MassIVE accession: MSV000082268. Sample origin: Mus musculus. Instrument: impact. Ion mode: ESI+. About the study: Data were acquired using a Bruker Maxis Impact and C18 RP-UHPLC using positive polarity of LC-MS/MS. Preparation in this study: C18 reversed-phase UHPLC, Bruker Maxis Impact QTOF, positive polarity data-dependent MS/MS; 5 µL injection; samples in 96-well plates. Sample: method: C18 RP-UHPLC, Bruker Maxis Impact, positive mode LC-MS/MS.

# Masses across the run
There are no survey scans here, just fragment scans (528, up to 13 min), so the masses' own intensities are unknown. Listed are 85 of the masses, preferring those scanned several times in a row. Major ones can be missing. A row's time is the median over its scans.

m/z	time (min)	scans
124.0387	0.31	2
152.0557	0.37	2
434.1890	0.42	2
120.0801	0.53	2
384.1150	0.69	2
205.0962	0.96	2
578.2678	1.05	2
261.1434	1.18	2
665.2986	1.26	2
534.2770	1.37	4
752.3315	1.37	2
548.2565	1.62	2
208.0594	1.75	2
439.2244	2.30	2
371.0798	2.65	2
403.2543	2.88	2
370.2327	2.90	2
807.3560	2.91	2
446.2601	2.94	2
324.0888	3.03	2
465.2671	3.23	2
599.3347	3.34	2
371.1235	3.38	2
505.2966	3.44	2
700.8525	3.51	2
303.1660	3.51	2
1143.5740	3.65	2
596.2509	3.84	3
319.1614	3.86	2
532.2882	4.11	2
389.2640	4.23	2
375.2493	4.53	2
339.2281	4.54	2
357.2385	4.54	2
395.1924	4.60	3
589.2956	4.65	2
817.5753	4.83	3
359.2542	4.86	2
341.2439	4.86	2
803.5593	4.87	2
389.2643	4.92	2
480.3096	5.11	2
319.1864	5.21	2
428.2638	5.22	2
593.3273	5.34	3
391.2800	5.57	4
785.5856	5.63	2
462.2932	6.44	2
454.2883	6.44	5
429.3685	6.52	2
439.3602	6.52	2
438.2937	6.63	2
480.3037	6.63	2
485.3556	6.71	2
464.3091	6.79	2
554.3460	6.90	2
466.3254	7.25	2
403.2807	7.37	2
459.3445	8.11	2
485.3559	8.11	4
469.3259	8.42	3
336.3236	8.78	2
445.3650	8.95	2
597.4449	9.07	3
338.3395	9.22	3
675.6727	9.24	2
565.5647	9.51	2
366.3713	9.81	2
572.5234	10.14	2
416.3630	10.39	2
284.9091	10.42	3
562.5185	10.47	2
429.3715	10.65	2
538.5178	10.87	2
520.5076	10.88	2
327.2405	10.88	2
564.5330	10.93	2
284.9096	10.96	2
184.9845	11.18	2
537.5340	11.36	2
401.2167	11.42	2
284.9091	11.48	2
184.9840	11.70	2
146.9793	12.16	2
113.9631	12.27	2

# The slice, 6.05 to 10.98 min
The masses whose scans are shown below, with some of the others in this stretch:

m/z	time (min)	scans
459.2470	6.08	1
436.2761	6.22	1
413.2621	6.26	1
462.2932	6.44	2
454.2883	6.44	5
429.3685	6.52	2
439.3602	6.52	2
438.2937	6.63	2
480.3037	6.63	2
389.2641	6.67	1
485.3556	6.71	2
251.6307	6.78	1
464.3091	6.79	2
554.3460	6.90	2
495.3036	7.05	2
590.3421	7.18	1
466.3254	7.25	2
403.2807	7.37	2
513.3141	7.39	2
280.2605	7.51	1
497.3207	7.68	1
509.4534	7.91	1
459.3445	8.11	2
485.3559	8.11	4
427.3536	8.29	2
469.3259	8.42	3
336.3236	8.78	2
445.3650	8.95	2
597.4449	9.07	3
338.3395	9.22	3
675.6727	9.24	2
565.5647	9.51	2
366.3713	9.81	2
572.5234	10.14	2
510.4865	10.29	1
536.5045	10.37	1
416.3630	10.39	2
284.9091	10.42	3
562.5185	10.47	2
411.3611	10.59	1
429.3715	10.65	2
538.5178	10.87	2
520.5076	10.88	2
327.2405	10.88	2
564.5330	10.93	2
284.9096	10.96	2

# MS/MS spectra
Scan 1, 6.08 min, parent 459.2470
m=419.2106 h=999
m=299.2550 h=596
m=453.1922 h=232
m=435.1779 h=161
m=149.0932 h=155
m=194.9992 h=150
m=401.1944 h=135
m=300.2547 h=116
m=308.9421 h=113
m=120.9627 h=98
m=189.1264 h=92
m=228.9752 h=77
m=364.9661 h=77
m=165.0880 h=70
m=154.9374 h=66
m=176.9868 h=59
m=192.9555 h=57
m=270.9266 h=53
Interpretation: Candidate ion formulas, none certain: C21H41NaO7P+, score 0.18.

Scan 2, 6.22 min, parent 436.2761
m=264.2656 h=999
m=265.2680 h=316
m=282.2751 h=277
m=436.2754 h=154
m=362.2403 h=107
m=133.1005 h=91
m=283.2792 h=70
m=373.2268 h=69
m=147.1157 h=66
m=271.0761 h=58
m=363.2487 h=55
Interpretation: Ion formula probably C21H43NO6P+.
Peak formulas, by exact mass: 133.1005 C10H13+; 147.1157 C11H15+; 264.2656 C18H34N+; 282.2751 C18H36NO+; 362.2403 C18H37NO4P+; 436.2754 C21H43NO6P+ precursor

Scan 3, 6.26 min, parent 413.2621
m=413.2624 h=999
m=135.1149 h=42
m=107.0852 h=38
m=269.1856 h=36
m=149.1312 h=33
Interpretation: Ion formula probably C24H38NaO4+. Likely class: Steroids and steroid derivatives. A better scan would help confirm this.
Possible structures for C24H38O4 [M+Na]+ (probability): 0.25 Apocholic acid, CC(CCC(=O)O)C1CCC2=C3CCC4CC(O)CCC4(C)C3CC(O)C21C; 0.75 none of these
Peak formulas, by exact mass: 107.0852 C8H11+; 149.1312 C11H17+; 269.1856 C17H26NaO+; 413.2624 C24H38NaO4+ precursor

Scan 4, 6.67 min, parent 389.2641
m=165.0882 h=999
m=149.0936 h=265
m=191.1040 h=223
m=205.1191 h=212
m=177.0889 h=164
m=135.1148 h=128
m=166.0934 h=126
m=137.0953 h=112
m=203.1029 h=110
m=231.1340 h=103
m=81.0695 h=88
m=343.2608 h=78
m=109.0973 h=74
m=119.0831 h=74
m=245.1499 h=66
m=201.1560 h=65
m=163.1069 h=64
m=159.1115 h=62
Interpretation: Likely formula C24H36O4 ([M+H]+, ion C24H37O4+). Much of the strong signal is not assigned to this ion.

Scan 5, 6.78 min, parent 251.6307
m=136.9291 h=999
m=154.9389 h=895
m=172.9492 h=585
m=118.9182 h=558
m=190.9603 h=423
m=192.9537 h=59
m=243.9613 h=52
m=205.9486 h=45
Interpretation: Reads as inorganic or metal-containing ion.

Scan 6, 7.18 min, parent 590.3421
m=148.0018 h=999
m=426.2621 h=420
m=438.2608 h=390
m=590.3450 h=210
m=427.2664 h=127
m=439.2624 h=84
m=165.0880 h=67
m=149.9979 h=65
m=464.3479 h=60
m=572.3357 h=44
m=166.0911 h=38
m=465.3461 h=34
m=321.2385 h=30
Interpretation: Likely formula C31H53NO6S ([M+Na]+, ion C31H53NNaO6S+). Likely class: Prenol lipids.
Possible structures for C31H53NO6S [M+Na]+ (probability): 0.15 Cc1c(C)c2c(c(C)c1O)CCC(C)(CCCC(C)CCCC(C)CCCC(C)C(=O)NCCS(=O)(=O)O)O2 (in silico); 0.85 none of these
Peak formulas, by exact mass: 149.9979 C5H5NNaOS+; 165.0880 C8H14NaO2+; 572.3357 C31H51NNaO5S+; 590.3450 C31H53NNaO6S+ precursor

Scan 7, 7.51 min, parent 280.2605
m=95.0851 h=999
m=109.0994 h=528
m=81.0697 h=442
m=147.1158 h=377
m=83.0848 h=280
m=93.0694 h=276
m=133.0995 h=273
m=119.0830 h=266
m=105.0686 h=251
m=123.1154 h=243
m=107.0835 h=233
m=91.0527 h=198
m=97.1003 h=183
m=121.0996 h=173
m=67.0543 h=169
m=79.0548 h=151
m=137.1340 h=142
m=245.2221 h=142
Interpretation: Ion formula C18H34NO+; adduct and structure open.
Peak formulas, by exact mass: 67.0543 C5H7+; 79.0548 C6H7+; 81.0697 C6H9+; 83.0848 C6H11+; 91.0527 C7H7+; 93.0694 C7H9+; 95.0851 C7H11+; 97.1003 C7H13+; 105.0686 C8H9+; 107.0835 C8H11+; 109.0994 C8H13+; 121.0996 C9H13+; 123.1154 C9H15+; 133.0995 C10H13+; 147.1158 C11H15+

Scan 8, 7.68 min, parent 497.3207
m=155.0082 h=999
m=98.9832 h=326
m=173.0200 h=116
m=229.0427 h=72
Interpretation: [M+H]+ of LPG O-18:1, C24H49O8P.
Peak formulas, by exact mass: 98.9832 H4O4P+; 155.0082 C3H8O5P+; 173.0200 C3H10O6P+

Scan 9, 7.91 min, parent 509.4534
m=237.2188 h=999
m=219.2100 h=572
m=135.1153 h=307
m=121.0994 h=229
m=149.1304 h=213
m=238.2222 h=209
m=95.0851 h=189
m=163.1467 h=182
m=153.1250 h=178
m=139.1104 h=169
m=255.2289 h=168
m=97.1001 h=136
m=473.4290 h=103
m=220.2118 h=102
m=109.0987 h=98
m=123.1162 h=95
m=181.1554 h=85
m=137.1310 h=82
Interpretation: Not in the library, but it fragments like *OC(CC=CCCCCCCCC(=O)O)CCCCCC with * = one 16:1 acyl chain offset by -26.0157 = -C2H2. Formula C32H60O4, [M+H]+. The scaffold is a hypothesis.
Peak formulas, by exact mass: 121.0994 C9H13+; 123.1162 C9H15+; 135.1153 C10H15+; 137.1310 C10H17+; 139.1104 C9H15O+; 149.1304 C11H17+; 153.1250 C10H17O+; 163.1467 C12H19+; 219.2100 C16H27+; 237.2188 C16H29O+; 255.2289 C16H31O2+

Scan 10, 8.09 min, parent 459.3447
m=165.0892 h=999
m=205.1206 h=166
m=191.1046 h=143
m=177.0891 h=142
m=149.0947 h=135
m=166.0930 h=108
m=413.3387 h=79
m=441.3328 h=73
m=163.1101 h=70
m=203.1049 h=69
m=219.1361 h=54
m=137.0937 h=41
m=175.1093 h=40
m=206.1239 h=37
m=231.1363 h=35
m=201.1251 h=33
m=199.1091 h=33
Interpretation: Ion formula C29H47O4+; adduct and structure open. Likely class: Prenol lipids.
Peak formulas, by exact mass: 137.0937 C9H13O+; 149.0947 C10H13O+; 163.1101 C11H15O+; 165.0892 C10H13O2+; 177.0891 C11H13O2+; 191.1046 C12H15O2+; 203.1049 C13H15O2+; 205.1206 C13H17O2+; 219.1361 C14H19O2+; 413.3387 C28H45O2+; 441.3328 C29H45O3+

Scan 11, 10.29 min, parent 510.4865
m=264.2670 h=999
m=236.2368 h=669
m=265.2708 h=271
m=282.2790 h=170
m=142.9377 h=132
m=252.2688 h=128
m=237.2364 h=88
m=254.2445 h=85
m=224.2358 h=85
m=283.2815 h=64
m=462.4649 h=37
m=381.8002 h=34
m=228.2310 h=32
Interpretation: Lipid: Cer 32:1;O2 (C32H63NO3, [M+H]+). Sum composition; the individual chains are not resolved.
Peak formulas, by exact mass: 224.2358 C15H30N+; 236.2368 C16H30N+; 252.2688 C17H34N+; 254.2445 C16H32NO+; 264.2670 C18H34N+; 282.2790 C18H36NO+

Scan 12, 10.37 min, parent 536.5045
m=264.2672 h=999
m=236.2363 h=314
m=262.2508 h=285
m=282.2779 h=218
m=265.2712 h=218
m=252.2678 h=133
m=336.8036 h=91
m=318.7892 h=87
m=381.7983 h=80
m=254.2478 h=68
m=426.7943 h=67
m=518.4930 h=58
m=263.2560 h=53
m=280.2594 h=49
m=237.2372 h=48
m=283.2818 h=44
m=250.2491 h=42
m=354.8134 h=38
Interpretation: Tentatively the lipid Cer 34:2;O2 (C34H65NO3, [M+H]+).
Peak formulas, by exact mass: 236.2363 C16H30N+; 250.2491 C17H32N+; 252.2678 C17H34N+; 254.2478 C16H32NO+; 262.2508 C18H32N+; 264.2672 C18H34N+; 280.2594 C18H34NO+; 282.2779 C18H36NO+; 518.4930 C34H64NO2+

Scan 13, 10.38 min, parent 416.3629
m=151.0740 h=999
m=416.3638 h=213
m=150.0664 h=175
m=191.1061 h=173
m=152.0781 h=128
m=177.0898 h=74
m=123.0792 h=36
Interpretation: Candidate ion formulas, none certain: C26H46N3O+, score 0.11.

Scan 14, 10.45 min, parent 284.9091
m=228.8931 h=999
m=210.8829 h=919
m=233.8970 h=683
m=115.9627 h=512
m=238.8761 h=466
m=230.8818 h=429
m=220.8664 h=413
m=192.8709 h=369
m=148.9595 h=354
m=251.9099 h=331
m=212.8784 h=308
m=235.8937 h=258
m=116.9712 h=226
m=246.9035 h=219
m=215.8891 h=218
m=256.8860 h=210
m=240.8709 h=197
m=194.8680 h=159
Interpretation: Reads as inorganic or metal-containing ion.

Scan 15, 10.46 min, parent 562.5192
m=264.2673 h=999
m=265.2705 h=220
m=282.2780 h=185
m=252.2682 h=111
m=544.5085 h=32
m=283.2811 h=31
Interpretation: Tentatively the lipid Cer 36:3;O2 (C36H67NO3, [M+H]+).
Peak formulas, by exact mass: 252.2682 C17H34N+; 264.2673 C18H34N+; 282.2780 C18H36NO+

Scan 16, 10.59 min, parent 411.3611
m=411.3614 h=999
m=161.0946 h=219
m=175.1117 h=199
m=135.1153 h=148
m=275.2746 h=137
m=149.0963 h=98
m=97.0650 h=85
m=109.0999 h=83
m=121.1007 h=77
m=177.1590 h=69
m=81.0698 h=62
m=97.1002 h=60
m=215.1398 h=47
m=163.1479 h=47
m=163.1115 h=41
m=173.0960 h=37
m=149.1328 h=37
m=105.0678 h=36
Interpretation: Ion formula probably C29H47O+. Likely class: Steroids and steroid derivatives.
Possible structures for C29H46O [M+H]+ (probability): 0.25 Stigmasta-4,6-dien-3-one, CCC(CCC(C)C1CCC2C3C=CC4=CC(=O)CCC4(C)C3CCC12C)C(C)C; 0.04 Stigmasta-3,5-dien-7-one, CCC(CCC(C)C1CCC2C3C(=O)C=C4C=CCCC4(C)C3CCC12C)C(C)C; 0.03 CC1=C2C=CC3C(CCC4(C)C(C(C)CCC(C)C(C)C)CCC34)C2(C)CCC1=O; 0.68 none of these
Peak formulas, by exact mass: 81.0698 C6H9+; 97.0650 C6H9O+; 97.1002 C7H13+; 105.0678 C8H9+; 109.0999 C8H13+; 121.1007 C9H13+; 135.1153 C10H15+; 149.0963 C10H13O+; 149.1328 C11H17+; 161.0946 C11H13O+; 163.1115 C11H15O+; 163.1479 C12H19+; 173.0960 C12H13O+; 175.1117 C12H15O+; 215.1398 C15H19O+; 275.2746 C20H35+; 411.3614 C29H47O+ precursor

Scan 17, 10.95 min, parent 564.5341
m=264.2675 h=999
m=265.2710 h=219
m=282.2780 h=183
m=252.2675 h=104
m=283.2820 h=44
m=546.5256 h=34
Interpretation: Fragments are those of a ceramide. Mass fits Cer 18:1;O2/18:1, C36H69NO3, as [M+H]+.
Peak formulas, by exact mass: 252.2675 C17H34N+; 264.2675 C18H34N+; 282.2780 C18H36NO+

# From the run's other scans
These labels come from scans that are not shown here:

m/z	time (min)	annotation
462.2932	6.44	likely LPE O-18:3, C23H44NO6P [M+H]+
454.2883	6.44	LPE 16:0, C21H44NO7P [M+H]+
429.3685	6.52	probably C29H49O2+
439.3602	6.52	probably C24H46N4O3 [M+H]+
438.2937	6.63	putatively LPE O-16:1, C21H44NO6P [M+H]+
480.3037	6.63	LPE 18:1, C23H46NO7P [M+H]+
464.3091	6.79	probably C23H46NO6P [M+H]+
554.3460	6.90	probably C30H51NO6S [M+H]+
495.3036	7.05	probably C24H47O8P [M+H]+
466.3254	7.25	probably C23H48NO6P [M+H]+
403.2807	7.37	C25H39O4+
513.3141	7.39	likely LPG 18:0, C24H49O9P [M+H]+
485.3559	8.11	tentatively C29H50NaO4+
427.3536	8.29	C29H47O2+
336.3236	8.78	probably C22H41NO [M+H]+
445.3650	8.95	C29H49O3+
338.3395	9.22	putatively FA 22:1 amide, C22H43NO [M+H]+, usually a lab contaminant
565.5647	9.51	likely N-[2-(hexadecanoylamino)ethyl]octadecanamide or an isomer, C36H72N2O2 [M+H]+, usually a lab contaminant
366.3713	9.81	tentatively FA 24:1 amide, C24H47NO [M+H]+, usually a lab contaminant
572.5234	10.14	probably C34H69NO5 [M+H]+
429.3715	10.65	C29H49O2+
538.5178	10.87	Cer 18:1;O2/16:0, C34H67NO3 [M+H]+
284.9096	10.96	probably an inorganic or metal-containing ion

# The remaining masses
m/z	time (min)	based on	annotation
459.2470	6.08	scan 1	not assigned
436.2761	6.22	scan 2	tentatively C21H43NO6P+
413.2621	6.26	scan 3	tentatively C24H38NaO4+
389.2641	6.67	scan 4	probably C24H36O4 [M+H]+ (the spectrum may be mixed)
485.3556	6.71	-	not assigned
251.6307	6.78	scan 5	probably an inorganic or metal-containing ion
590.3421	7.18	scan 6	probably C31H53NO6S [M+Na]+
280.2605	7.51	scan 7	C18H34NO+
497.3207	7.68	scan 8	LPG O-18:1, C24H49O8P [M+H]+
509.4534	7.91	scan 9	probably C32H60O4 [M+H]+
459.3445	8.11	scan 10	C29H47O4+
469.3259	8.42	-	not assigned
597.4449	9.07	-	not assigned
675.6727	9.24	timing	probably [2M+H]+ of the molecule that gives 338.3395 (putatively FA 22:1 amide), usually a lab contaminant
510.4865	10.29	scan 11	Cer 32:1;O2, C32H63NO3 [M+H]+
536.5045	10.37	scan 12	tentatively Cer 34:2;O2, C34H65NO3 [M+H]+
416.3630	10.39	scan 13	not assigned
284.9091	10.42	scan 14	probably an inorganic or metal-containing ion
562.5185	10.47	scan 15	tentatively Cer 36:3;O2, C36H67NO3 [M+H]+
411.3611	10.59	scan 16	tentatively C29H47O+
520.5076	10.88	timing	probably [M+H-H2O]+ of the molecule that gives 538.5178 (Cer 18:1;O2/16:0)
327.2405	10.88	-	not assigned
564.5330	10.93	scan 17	Cer 18:1;O2/18:1, C36H69NO3 [M+H]+

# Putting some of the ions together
- At 9.22 min, 2 masses probably come from one molecule, putatively FA 22:1 amide (C22H43NO), usually a lab contaminant: 338.3395 [M+H]+ and 675.6727 [2M+H]+.
- At 10.87 min, 2 masses probably come from one molecule, Cer 18:1;O2/16:0 (C34H67NO3): 538.5178 [M+H]+ and 520.5076 [M+H-H2O]+.